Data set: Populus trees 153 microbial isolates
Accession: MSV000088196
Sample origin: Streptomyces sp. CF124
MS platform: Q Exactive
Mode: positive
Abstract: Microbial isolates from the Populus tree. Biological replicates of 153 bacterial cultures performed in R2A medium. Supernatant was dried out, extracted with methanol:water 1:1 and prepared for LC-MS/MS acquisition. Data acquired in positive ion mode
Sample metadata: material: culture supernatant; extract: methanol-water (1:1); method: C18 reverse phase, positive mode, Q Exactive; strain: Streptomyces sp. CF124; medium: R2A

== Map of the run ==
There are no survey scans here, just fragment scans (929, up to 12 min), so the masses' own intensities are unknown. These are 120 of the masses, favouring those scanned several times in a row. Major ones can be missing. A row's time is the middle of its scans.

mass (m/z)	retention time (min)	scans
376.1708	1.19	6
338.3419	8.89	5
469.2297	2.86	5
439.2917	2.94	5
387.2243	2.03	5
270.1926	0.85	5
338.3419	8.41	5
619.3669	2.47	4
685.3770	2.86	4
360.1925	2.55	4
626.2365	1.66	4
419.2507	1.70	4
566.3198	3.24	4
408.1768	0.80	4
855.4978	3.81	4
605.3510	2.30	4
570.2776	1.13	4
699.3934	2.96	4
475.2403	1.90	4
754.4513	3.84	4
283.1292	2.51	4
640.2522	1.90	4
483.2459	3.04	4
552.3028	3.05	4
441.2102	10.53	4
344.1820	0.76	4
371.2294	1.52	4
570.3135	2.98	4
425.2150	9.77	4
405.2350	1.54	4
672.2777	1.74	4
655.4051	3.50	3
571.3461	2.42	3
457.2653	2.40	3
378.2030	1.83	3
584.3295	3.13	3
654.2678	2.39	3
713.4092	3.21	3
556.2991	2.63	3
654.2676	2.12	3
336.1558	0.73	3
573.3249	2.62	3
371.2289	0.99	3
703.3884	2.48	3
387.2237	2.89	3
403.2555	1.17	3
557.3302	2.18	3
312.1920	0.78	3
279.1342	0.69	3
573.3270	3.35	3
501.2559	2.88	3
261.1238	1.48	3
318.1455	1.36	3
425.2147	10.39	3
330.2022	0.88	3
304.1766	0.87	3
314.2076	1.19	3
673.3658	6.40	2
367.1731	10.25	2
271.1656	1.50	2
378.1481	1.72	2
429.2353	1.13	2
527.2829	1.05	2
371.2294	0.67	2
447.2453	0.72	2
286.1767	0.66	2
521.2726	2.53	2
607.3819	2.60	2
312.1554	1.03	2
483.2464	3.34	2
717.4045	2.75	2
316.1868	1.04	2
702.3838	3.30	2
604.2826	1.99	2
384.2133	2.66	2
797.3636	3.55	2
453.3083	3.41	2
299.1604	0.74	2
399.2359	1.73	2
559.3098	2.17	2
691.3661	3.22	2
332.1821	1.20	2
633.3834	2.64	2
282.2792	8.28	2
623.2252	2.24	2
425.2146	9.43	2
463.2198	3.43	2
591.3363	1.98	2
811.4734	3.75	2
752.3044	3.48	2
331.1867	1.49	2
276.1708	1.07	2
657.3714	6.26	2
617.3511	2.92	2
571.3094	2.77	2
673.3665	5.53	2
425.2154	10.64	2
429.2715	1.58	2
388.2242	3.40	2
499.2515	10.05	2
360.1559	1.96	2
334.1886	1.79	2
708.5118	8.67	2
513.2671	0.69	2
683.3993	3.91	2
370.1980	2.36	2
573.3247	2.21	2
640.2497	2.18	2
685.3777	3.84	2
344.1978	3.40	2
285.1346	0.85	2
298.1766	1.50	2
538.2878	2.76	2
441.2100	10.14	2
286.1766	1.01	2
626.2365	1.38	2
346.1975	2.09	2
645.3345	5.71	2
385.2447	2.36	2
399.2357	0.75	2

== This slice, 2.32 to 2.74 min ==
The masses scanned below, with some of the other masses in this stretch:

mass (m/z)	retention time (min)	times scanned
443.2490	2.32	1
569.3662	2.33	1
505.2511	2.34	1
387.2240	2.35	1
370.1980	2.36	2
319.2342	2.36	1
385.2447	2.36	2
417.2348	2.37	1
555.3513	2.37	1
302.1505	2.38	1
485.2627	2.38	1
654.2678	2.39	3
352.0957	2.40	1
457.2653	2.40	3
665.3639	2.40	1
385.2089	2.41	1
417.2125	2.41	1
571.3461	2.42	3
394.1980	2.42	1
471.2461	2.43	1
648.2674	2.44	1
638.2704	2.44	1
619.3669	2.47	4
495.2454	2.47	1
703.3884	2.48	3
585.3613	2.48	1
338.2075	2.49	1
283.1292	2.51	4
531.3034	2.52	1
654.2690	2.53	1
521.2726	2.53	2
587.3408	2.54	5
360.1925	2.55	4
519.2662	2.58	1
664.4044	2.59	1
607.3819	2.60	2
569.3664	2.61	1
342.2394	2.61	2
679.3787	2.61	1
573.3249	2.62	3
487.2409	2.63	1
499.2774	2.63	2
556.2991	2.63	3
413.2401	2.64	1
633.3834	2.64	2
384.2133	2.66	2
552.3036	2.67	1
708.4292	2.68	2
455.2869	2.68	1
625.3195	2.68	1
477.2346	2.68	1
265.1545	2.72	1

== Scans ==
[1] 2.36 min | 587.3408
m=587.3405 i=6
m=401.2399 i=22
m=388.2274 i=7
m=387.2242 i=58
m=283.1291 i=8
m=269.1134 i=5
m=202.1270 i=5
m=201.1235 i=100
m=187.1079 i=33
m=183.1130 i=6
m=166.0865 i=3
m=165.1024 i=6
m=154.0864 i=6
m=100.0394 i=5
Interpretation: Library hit: desmethylenylnocardamine; C26H46N6O9; [M+H]+; O=C1CCC(=O)N(O)CCCCCNC(=O)CCC(=O)N(O)CCCCNC(=O)CCC(=O)N(O)CCCCCN1.
Fragment ions:
- 587.3405 C26H47N6O9+ precursor
- 401.2399 C18H33N4O6+
- 387.2242 C17H31N4O6+
- 283.1291 C13H19N2O5+
- 269.1134 C12H17N2O5+
- 187.1079 C8H15N2O3+
- 183.1130 C9H15N2O2+
- 166.0865 C9H12NO2+
- 165.1024 C9H13N2O+
- 154.0864 C8H12NO2+
- 100.0394 C4H6NO2+

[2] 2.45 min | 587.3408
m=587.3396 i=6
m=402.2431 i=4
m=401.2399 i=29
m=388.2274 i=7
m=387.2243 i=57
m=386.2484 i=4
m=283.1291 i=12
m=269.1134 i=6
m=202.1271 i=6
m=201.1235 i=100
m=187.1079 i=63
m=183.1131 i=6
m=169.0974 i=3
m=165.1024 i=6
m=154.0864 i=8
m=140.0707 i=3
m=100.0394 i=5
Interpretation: C26H46N6O9, seen as [M+H]+. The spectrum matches desmethylenylnocardamine, C1CCCNC(=O)CCC(=O)N(O)CCCCCNC(=O)CCC(=O)N(O)CCCCNC(=O)CCC(=O)N(O)C1 (MSI level 2).
Fragment ions:
- 587.3396 C26H47N6O9+ precursor
- 401.2399 C18H33N4O6+
- 387.2243 C17H31N4O6+
- 283.1291 C13H19N2O5+
- 269.1134 C12H17N2O5+
- 187.1079 C8H15N2O3+
- 183.1131 C9H15N2O2+
- 169.0974 C8H13N2O2+
- 165.1024 C9H13N2O+
- 154.0864 C8H12NO2+
- 140.0707 C7H10NO2+
- 100.0394 C4H6NO2+

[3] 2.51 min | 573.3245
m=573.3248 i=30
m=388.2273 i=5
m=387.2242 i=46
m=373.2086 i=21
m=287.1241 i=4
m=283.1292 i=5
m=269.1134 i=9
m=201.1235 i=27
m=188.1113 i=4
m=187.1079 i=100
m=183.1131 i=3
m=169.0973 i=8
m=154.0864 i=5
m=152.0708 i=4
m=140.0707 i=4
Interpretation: 1,11,21-trihydroxy-1,6,11,16,21,26-hexazacyclohentriacontane-2,5,12,15,22,25-hexone, C25H44N6O9, [M+H]+, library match (level 2). SMILES O=C1CCC(=O)N(O)CCCCCNC(=O)CCC(=O)N(O)CCCCNC(=O)CCC(=O)N(O)CCCCN1 Isomers are not excluded.
Fragment ions:
- 573.3248 C25H45N6O9+ precursor
- 387.2242 C17H31N4O6+
- 373.2086 C16H29N4O6+
- 287.1241 C12H19N2O6+
- 283.1292 C13H19N2O5+
- 269.1134 C12H17N2O5+
- 187.1079 C8H15N2O3+
- 183.1131 C9H15N2O2+
- 169.0973 C8H13N2O2+
- 154.0864 C8H12NO2+
- 152.0708 C8H10NO2+
- 140.0707 C7H10NO2+

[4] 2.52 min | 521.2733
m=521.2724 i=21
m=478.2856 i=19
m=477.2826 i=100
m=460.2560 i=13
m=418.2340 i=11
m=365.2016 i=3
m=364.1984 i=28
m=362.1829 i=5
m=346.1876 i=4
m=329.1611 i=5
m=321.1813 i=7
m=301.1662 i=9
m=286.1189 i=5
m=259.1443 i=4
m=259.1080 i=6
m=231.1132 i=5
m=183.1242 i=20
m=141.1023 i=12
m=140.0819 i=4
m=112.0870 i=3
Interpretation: Tentative composition C22H39N4O10+. The selected precursor is its M+2 isotope peak.

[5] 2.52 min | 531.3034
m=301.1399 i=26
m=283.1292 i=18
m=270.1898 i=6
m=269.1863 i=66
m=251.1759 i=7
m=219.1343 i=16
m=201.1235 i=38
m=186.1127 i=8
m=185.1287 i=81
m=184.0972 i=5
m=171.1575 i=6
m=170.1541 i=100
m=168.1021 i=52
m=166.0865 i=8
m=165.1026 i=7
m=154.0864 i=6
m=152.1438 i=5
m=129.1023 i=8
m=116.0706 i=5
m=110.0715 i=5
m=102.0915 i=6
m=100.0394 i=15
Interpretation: Low-mass fragments fit 170.1541 C10H20NO+, 168.1021 C9H14NO2+, 166.0865 C9H12NO2+, 165.1026 C9H13N2O+, 154.0864 C8H12NO2+, 129.1023 C6H13N2O+, 116.0706 C5H10NO2+, 102.0915 C5H12NO+, 100.0394 C4H6NO2+. Formula candidates: C24H43N4O9+ 0.19.

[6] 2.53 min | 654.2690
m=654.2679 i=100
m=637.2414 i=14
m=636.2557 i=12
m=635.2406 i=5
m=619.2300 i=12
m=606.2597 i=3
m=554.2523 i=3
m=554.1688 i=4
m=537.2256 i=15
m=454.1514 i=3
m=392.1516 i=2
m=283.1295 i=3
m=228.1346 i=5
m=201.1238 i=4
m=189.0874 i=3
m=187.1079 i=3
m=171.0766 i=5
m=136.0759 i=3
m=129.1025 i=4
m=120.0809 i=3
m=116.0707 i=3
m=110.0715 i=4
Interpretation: Losses from the precursor: NH3 to 637.2414. Low-mass fragments fit 171.0766 C7H11N2O3+, 136.0759 C8H10NO+, 129.1025 C6H13N2O+, 120.0809 C8H10N+, 116.0707 C5H10NO2+, 110.0715 C5H8N3+. Formula candidates: C34H36N7O7+ 0.08.

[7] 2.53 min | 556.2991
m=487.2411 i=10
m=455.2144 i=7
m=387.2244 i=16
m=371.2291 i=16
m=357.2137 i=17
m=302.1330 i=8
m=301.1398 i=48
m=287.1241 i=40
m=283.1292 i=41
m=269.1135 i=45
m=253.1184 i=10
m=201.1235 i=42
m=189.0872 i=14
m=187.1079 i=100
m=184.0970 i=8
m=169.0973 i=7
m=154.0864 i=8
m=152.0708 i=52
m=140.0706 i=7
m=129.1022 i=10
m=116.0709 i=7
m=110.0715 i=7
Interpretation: Tentative composition C25H42N5O9+. A better scan would help confirm this. Confidence 0.86.
Fragment ions:
- 487.2411 C21H35N4O9+
- 455.2144 C20H31N4O8+
- 387.2244 C17H31N4O6+
- 371.2291 C17H31N4O5+
- 357.2137 C16H29N4O5+
- 301.1398 C13H21N2O6+
- 287.1241 C12H19N2O6+
- 283.1292 C13H19N2O5+
- 269.1135 C12H17N2O5+
- 253.1184 C12H17N2O4+
- 189.0872 C7H13N2O4+
- 187.1079 C8H15N2O3+
- 184.0970 C9H14NO3+
- 169.0973 C8H13N2O2+
- 154.0864 C8H12NO2+
- 152.0708 C8H10NO2+
- 140.0706 C7H10NO2+
- 129.1022 C6H13N2O+
- 116.0709 C5H10NO2+
- 110.0715 C5H8N3+

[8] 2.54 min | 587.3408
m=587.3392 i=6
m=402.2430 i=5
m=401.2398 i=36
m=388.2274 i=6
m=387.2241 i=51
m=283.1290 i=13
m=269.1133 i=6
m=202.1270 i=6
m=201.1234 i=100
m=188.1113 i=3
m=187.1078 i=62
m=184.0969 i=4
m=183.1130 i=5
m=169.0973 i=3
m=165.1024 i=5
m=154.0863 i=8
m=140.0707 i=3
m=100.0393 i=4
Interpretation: Level 2: desmethylenylnocardamine | C26H46N6O9 | [M+H]+ | O=C1CCC(=O)N(O)CCCCCNC(=O)CCC(=O)N(O)CCCCNC(=O)CCC(=O)N(O)CCCCCN1.
Fragment ions:
- 587.3392 C26H47N6O9+ precursor
- 401.2398 C18H33N4O6+
- 387.2241 C17H31N4O6+
- 283.1290 C13H19N2O5+
- 269.1133 C12H17N2O5+
- 187.1078 C8H15N2O3+
- 184.0969 C9H14NO3+
- 183.1130 C9H15N2O2+
- 169.0973 C8H13N2O2+
- 165.1024 C9H13N2O+
- 154.0863 C8H12NO2+
- 140.0707 C7H10NO2+
- 100.0393 C4H6NO2+

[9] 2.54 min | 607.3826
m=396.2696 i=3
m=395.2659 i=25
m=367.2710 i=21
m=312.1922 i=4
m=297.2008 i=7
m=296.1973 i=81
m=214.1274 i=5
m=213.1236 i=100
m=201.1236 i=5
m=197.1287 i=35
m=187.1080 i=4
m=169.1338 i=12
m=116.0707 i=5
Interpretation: Tentatively CC(C)C(NC(=O)C1CCCN1)C(=O)NC(C(=O)NC(C(=O)N1CCCC1C(=O)N1CCCC1C(=O)O)C(C)C)C(C)C or a related isomer (C30H50N6O7, [M+H]+). Confidence 0.65.
Fragment ions:
- 395.2659 C20H35N4O4+
- 367.2710 C19H35N4O3+
- 312.1922 C15H26N3O4+
- 296.1973 C15H26N3O3+
- 213.1236 C10H17N2O3+
- 197.1287 C10H17N2O2+
- 169.1338 C9H17N2O+
- 116.0707 C5H10NO2+

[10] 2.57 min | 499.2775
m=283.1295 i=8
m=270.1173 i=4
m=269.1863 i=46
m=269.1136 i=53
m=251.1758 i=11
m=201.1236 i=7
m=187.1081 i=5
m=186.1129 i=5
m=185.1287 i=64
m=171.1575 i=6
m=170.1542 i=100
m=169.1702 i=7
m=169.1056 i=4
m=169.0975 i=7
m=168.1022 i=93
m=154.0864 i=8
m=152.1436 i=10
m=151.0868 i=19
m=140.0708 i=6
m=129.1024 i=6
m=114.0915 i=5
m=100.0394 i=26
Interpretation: Low-mass fragments fit 170.1542 C10H20NO+, 169.1702 C10H21N2+, 169.0975 C8H13N2O2+, 168.1022 C9H14NO2+, 154.0864 C8H12NO2+, 152.1436 C10H18N+, 151.0868 C8H11N2O+, 140.0708 C7H10NO2+, 129.1024 C6H13N2O+, 114.0915 C6H12NO+, 100.0394 C4H6NO2+.

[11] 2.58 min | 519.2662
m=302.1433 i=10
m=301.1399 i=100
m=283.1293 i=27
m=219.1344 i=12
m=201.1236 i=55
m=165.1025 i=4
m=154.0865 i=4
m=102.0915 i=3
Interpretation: C22H39N4O10+; most likely C22H38N4O10 as [M+H]+. No structure assigned. Confidence 0.97.
Fragment ions:
- 301.1399 C13H21N2O6+
- 283.1293 C13H19N2O5+
- 219.1344 C9H19N2O4+
- 165.1025 C9H13N2O+
- 154.0865 C8H12NO2+
Ranked candidates for C22H38N4O10 [M+H]+:
- O=C(O)CCC(=O)NCCCCCN(O)C(=O)CCC(=O)NCCCCCN(O)C(=O)CCC(=O)O (in silico) 0.22
- other 0.78

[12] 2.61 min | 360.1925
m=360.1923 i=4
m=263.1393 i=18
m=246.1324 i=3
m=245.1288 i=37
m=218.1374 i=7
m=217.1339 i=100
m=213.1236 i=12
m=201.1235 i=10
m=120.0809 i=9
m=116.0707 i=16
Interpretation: Likely Pro-Phe-Pro, O=C(NC(Cc1ccccc1)C(=O)N1CCCC1C(=O)O)C1CCCN1 or a close isomer (C19H25N3O4, [M+H]+). Confidence 0.73.
Fragment ions:
- 360.1923 C19H26N3O4+ precursor
- 263.1393 C14H19N2O3+
- 245.1288 C14H17N2O2+
- 217.1339 C13H17N2O+
- 213.1236 C10H17N2O3+
- 120.0809 C8H10N+
- 116.0707 C5H10NO2+

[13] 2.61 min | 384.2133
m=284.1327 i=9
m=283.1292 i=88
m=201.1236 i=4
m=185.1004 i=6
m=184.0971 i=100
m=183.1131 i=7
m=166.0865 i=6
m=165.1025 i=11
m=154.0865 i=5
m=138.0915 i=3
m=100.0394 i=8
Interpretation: Level 3: related to the [M+H]+ ion of Bisucaberin, O=C1CCC(=O)N(O)CCCCCNC(=O)CCC(=O)N(O)CCCCCN1, with -H3N (-17.0265 Da). 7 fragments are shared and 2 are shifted. That gives C18H30N3O6+. The scaffold is a hypothesis.
Fragment ions:
- 283.1292 C13H19N2O5+
- 184.0971 C9H14NO3+
- 183.1131 C9H15N2O2+
- 166.0865 C9H12NO2+
- 165.1025 C9H13N2O+
- 154.0865 C8H12NO2+
- 138.0915 C8H12NO+
- 100.0394 C4H6NO2+

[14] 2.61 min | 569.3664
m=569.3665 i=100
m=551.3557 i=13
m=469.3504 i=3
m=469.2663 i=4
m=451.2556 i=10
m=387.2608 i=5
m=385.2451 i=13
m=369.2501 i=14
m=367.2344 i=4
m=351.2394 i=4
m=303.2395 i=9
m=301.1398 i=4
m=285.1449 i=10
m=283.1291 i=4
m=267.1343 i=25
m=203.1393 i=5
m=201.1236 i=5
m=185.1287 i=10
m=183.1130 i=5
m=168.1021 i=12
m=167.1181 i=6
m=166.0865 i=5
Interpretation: C27H49N6O7+; most likely C27H48N6O7 as [M+H]+. No structure assigned. Confidence 0.93.
Fragment ions:
- 569.3665 C27H49N6O7+ precursor
- 551.3557 C27H47N6O6+
- 469.3504 C23H45N6O4+
- 469.2663 C22H37N4O7+
- 451.2556 C22H35N4O6+
- 387.2608 C18H35N4O5+
- 385.2451 C18H33N4O5+
- 369.2501 C18H33N4O4+
- 367.2344 C18H31N4O4+
- 351.2394 C18H31N4O3+
- 303.2395 C14H31N4O3+
- 301.1398 C13H21N2O6+
- 285.1449 C13H21N2O5+
- 283.1291 C13H19N2O5+
- 267.1343 C13H19N2O4+
- 203.1393 C9H19N2O3+
- 185.1287 C9H17N2O2+
- 183.1130 C9H15N2O2+
- 168.1021 C9H14NO2+
- 167.1181 C9H15N2O+
- 166.0865 C9H12NO2+

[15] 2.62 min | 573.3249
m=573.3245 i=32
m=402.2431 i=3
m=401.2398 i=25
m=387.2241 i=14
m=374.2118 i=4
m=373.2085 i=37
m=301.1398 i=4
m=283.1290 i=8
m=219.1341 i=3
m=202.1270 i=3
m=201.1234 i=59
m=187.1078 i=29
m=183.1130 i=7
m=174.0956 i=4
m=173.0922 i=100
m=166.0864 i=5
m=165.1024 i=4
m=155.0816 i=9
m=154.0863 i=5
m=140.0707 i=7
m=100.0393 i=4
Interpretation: C25H45N6O9+; most likely C25H44N6O9 as [M+H]+. No structure assigned. Confidence 0.99.
Fragment ions:
- 573.3245 C25H45N6O9+ precursor
- 401.2398 C18H33N4O6+
- 387.2241 C17H31N4O6+
- 373.2085 C16H29N4O6+
- 283.1290 C13H19N2O5+
- 187.1078 C8H15N2O3+
- 183.1130 C9H15N2O2+
- 173.0922 C7H13N2O3+
- 166.0864 C9H12NO2+
- 165.1024 C9H13N2O+
- 155.0816 C7H11N2O2+
- 154.0863 C8H12NO2+
- 140.0707 C7H10NO2+
- 100.0393 C4H6NO2+
Ranked candidates for C25H44N6O9 [M+H]+:
- O=C1CCC(=O)N(O)CCCCCNC(=O)CCC(=O)N(O)CCCCNC(=O)CCC(=O)N(O)CCCCN1 0.18
- O=C1CCC(=O)N(O)CCCCCNC(=O)CCC(=O)N(O)CCCNC(=O)CCC(=O)N(O)CCCCCN1 (in silico) 0.07
- other 0.75

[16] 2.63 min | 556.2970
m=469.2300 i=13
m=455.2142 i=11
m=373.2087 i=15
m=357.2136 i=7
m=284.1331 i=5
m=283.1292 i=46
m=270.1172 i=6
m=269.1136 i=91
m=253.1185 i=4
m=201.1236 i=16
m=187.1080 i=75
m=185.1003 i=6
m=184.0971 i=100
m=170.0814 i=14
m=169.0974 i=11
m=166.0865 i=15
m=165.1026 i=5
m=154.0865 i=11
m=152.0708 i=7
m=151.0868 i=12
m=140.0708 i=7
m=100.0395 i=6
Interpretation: C25H42N5O9+; most likely C25H41N5O9 as [M+H]+. No structure assigned. Confidence 0.77.
Fragment ions:
- 469.2300 C21H33N4O8+
- 455.2142 C20H31N4O8+
- 373.2087 C16H29N4O6+
- 357.2136 C16H29N4O5+
- 283.1292 C13H19N2O5+
- 269.1136 C12H17N2O5+
- 253.1185 C12H17N2O4+
- 187.1080 C8H15N2O3+
- 184.0971 C9H14NO3+
- 170.0814 C8H12NO3+
- 169.0974 C8H13N2O2+
- 166.0865 C9H12NO2+
- 165.1026 C9H13N2O+
- 154.0865 C8H12NO2+
- 152.0708 C8H10NO2+
- 151.0868 C8H11N2O+
- 140.0708 C7H10NO2+
- 100.0395 C4H6NO2+

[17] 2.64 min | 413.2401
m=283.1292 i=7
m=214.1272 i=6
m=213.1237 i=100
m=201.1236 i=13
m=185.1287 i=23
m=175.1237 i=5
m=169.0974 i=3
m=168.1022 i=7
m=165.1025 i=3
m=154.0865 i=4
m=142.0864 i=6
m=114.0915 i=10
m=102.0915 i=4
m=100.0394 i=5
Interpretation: C19H33N4O6+; most likely C19H32N4O6 as [M+H]+. No structure assigned. Confidence 0.78.
Fragment ions:
- 283.1292 C13H19N2O5+
- 213.1237 C10H17N2O3+
- 185.1287 C9H17N2O2+
- 175.1237 C11H15N2+
- 168.1022 C9H14NO2+
- 142.0864 C7H12NO2+
- 114.0915 C6H12NO+
- 100.0394 C4H6NO2+

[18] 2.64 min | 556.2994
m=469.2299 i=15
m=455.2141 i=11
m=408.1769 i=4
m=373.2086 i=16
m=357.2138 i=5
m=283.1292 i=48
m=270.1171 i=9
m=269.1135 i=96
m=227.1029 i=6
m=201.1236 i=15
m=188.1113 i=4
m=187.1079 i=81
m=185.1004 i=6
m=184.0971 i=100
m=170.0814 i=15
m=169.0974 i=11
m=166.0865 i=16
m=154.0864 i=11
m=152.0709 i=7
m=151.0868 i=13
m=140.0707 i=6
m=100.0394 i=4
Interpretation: C25H42N5O9+; most likely C25H41N5O9 as [M+H]+. No structure assigned. Confidence 0.77.
Fragment ions:
- 469.2299 C21H33N4O8+
- 455.2141 C20H31N4O8+
- 408.1769 C19H26N3O7+
- 373.2086 C16H29N4O6+
- 357.2138 C16H29N4O5+
- 283.1292 C13H19N2O5+
- 269.1135 C12H17N2O5+
- 227.1029 C10H15N2O4+
- 187.1079 C8H15N2O3+
- 184.0971 C9H14NO3+
- 170.0814 C8H12NO3+
- 169.0974 C8H13N2O2+
- 166.0865 C9H12NO2+
- 154.0864 C8H12NO2+
- 152.0709 C8H10NO2+
- 151.0868 C8H11N2O+
- 140.0707 C7H10NO2+
- 100.0394 C4H6NO2+

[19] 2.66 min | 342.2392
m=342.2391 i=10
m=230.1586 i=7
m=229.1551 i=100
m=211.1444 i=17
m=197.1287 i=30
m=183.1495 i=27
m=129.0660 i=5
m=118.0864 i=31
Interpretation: The ion is C17H32N3O4+. Possibly formed in the source. Confidence 1.00.
Fragment ions:
- 342.2391 C17H32N3O4+ precursor
- 229.1551 C11H21N2O3+
- 211.1444 C11H19N2O2+
- 197.1287 C10H17N2O2+
- 183.1495 C10H19N2O+
- 129.0660 C5H9N2O2+
- 118.0864 C5H12NO2+

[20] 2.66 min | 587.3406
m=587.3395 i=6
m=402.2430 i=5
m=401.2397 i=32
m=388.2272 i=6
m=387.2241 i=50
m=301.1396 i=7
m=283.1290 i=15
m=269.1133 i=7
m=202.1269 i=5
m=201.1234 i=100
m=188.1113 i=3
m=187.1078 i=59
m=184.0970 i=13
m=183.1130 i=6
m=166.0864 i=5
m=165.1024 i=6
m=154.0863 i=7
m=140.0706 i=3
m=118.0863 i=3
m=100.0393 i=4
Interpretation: Neutral formula C26H46N6O9 ([M+H]+); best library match desmethylenylnocardamine, SMILES O=C1CCC(=O)N(O)CCCCCNC(=O)CCC(=O)N(O)CCCCNC(=O)CCC(=O)N(O)CCCCCN1.
Fragment ions:
- 587.3395 C26H47N6O9+ precursor
- 401.2397 C18H33N4O6+
- 387.2241 C17H31N4O6+
- 301.1396 C13H21N2O6+
- 283.1290 C13H19N2O5+
- 269.1133 C12H17N2O5+
- 187.1078 C8H15N2O3+
- 184.0970 C9H14NO3+
- 183.1130 C9H15N2O2+
- 166.0864 C9H12NO2+
- 165.1024 C9H13N2O+
- 154.0863 C8H12NO2+
- 140.0706 C7H10NO2+
- 100.0393 C4H6NO2+

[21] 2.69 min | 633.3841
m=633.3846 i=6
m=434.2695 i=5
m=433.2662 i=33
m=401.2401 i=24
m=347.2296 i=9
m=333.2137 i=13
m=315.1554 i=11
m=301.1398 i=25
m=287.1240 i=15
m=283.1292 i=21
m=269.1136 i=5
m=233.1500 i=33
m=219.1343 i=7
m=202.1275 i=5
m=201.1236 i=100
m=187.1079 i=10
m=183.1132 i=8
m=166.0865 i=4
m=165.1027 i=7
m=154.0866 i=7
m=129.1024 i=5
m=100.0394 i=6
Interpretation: C28H53N6O10+; most likely C28H52N6O10 as [M+H]+. No structure assigned. Confidence 0.92.
Fragment ions:
- 633.3846 C28H53N6O10+ precursor
- 433.2662 C19H37N4O7+
- 401.2401 C18H33N4O6+
- 347.2296 C15H31N4O5+
- 333.2137 C14H29N4O5+
- 315.1554 C14H23N2O6+
- 301.1398 C13H21N2O6+
- 287.1240 C12H19N2O6+
- 283.1292 C13H19N2O5+
- 269.1136 C12H17N2O5+
- 233.1500 C10H21N2O4+
- 219.1343 C9H19N2O4+
- 187.1079 C8H15N2O3+
- 183.1132 C9H15N2O2+
- 166.0865 C9H12NO2+
- 165.1027 C9H13N2O+
- 154.0866 C8H12NO2+
- 129.1024 C6H13N2O+
- 100.0394 C4H6NO2+

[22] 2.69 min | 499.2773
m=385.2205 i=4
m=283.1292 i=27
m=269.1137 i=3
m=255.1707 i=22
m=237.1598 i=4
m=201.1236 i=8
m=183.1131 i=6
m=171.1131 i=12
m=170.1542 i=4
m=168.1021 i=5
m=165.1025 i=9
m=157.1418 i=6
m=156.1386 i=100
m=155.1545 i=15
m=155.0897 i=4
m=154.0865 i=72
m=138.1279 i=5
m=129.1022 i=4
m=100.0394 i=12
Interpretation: Low-mass fragments fit 171.1131 C8H15N2O2+, 168.1021 C9H14NO2+, 165.1025 C9H13N2O+, 156.1386 C9H18NO+, 155.1545 C9H19N2+, 154.0865 C8H12NO2+, 100.0394 C4H6NO2+. Formula candidates: C23H39N4O8+ 0.08.

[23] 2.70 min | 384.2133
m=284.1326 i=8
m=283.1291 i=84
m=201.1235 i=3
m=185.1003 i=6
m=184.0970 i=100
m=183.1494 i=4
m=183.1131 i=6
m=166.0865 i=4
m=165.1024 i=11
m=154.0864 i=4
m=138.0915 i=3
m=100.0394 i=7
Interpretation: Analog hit: Bisucaberin | O=C1CCC(=O)N(O)CCCCCNC(=O)CCC(=O)N(O)CCCCCN1 | [M+H]+ | delta -17.0265 | -H3N. 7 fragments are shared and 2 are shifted. Ion formula C18H30N3O6+. The formula is firmer than the structure.
Fragment ions:
- 283.1291 C13H19N2O5+
- 184.0970 C9H14NO3+
- 183.1131 C9H15N2O2+
- 166.0865 C9H12NO2+
- 165.1024 C9H13N2O+
- 154.0864 C8H12NO2+
- 138.0915 C8H12NO+
- 100.0394 C4H6NO2+

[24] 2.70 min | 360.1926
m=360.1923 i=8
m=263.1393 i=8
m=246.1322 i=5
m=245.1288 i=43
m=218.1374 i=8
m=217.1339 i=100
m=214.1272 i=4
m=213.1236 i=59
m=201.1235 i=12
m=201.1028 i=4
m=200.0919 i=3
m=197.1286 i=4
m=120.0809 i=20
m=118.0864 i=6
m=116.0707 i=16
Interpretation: Tentatively Pro-Phe-Pro, O=C(NC(Cc1ccccc1)C(=O)N1CCCC1C(=O)O)C1CCCN1 or a related isomer (C19H25N3O4, [M+H]+). Confidence 0.51.
Fragment ions:
- 360.1923 C19H26N3O4+ precursor
- 263.1393 C14H19N2O3+
- 245.1288 C14H17N2O2+
- 217.1339 C13H17N2O+
- 213.1236 C10H17N2O3+
- 201.1028 C12H13N2O+
- 120.0809 C8H10N+
- 118.0864 C5H12NO2+
- 116.0707 C5H10NO2+
Ranked candidates for C19H25N3O4 [M+H]+:
- Pro-Phe-Pro, O=C(NC(Cc1ccccc1)C(=O)N1CCCC1C(=O)O)C1CCCN1 0.28
- Phe-Pro-Pro, NC(Cc1ccccc1)C(=O)N1CCCC1C(=O)N1CCCC1C(=O)O 0.22
- other 0.50

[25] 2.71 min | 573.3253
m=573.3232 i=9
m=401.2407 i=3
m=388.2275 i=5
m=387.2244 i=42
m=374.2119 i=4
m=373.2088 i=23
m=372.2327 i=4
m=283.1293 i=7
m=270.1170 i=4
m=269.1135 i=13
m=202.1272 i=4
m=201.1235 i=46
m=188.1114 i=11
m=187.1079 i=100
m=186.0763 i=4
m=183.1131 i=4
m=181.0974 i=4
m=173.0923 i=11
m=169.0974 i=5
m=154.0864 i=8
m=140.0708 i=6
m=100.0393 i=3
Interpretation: Tentative: 1,11,21-trihydroxy-1,6,11,16,21,26-hexazacyclohentriacontane-2,5,12,15,22,25-hexone (C25H44N6O9, [M+H]+), O=C1CCC(=O)N(O)CCCCCNC(=O)CCC(=O)N(O)CCCCNC(=O)CCC(=O)N(O)CCCCN1, or a close isomer.
Fragment ions:
- 573.3232 C25H45N6O9+ precursor
- 387.2244 C17H31N4O6+
- 373.2088 C16H29N4O6+
- 283.1293 C13H19N2O5+
- 269.1135 C12H17N2O5+
- 187.1079 C8H15N2O3+
- 183.1131 C9H15N2O2+
- 169.0974 C8H13N2O2+
- 154.0864 C8H12NO2+
- 140.0708 C7H10NO2+
- 100.0393 C4H6NO2+

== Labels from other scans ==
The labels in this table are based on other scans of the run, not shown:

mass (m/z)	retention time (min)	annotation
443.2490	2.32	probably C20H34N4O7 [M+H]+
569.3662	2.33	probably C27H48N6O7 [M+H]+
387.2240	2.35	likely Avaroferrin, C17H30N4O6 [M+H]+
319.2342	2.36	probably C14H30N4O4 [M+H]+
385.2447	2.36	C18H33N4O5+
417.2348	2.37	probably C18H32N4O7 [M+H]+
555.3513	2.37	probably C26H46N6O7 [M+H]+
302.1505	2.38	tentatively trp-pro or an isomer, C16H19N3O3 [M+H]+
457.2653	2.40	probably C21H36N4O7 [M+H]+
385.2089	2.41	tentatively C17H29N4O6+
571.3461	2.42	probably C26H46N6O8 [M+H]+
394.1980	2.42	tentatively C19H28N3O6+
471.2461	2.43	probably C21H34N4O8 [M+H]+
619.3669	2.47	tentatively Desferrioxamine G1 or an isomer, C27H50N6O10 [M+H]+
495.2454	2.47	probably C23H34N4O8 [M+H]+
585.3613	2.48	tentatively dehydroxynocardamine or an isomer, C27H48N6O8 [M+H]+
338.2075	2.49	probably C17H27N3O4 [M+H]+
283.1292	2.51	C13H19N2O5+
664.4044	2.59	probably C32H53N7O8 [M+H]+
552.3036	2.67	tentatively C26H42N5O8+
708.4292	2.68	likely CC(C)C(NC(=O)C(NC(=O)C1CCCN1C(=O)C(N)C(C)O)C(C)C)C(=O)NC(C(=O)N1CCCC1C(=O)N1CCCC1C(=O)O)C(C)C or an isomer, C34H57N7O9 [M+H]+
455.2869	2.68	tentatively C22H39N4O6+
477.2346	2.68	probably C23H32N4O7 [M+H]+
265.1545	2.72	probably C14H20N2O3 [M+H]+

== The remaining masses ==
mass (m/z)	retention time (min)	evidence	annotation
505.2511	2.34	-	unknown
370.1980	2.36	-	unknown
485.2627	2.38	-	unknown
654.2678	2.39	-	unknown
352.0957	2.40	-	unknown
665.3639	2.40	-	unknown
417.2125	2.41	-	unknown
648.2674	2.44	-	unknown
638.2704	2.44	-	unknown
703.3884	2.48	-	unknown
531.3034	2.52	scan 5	unknown
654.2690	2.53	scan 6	unknown
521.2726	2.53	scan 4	perhaps an isotope peak of C22H39N4O10+
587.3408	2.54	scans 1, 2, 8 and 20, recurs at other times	putatively desmethylenylnocardamine, C26H46N6O9 [M+H]+ (perhaps background, or a peak's tail)
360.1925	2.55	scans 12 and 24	likely Pro-Phe-Pro or an isomer, C19H25N3O4 [M+H]+
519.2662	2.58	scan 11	probably C22H38N4O10 [M+H]+
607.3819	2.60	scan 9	tentatively CC(C)C(NC(=O)C1CCCN1)C(=O)NC(C(=O)NC(C(=O)N1CCCC1C(=O)N1CCCC1C(=O)O)C(C)C)C(C)C or an isomer, C30H50N6O7 [M+H]+
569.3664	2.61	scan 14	probably C27H48N6O7 [M+H]+
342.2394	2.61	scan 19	C17H32N3O4+
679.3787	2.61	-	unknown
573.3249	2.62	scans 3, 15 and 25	putatively 1,11,21-trihydroxy-1,6,11,16,21,26-hexazacyclohentriacontane-2,5,12,15,22,25-hexone, C25H44N6O9 [M+H]+
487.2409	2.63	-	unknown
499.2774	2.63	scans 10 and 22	unknown
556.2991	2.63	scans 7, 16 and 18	probably C25H41N5O9 [M+H]+
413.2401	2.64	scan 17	probably C19H32N4O6 [M+H]+
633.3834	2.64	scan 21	probably C28H52N6O10 [M+H]+
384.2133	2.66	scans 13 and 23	C18H30N3O6+
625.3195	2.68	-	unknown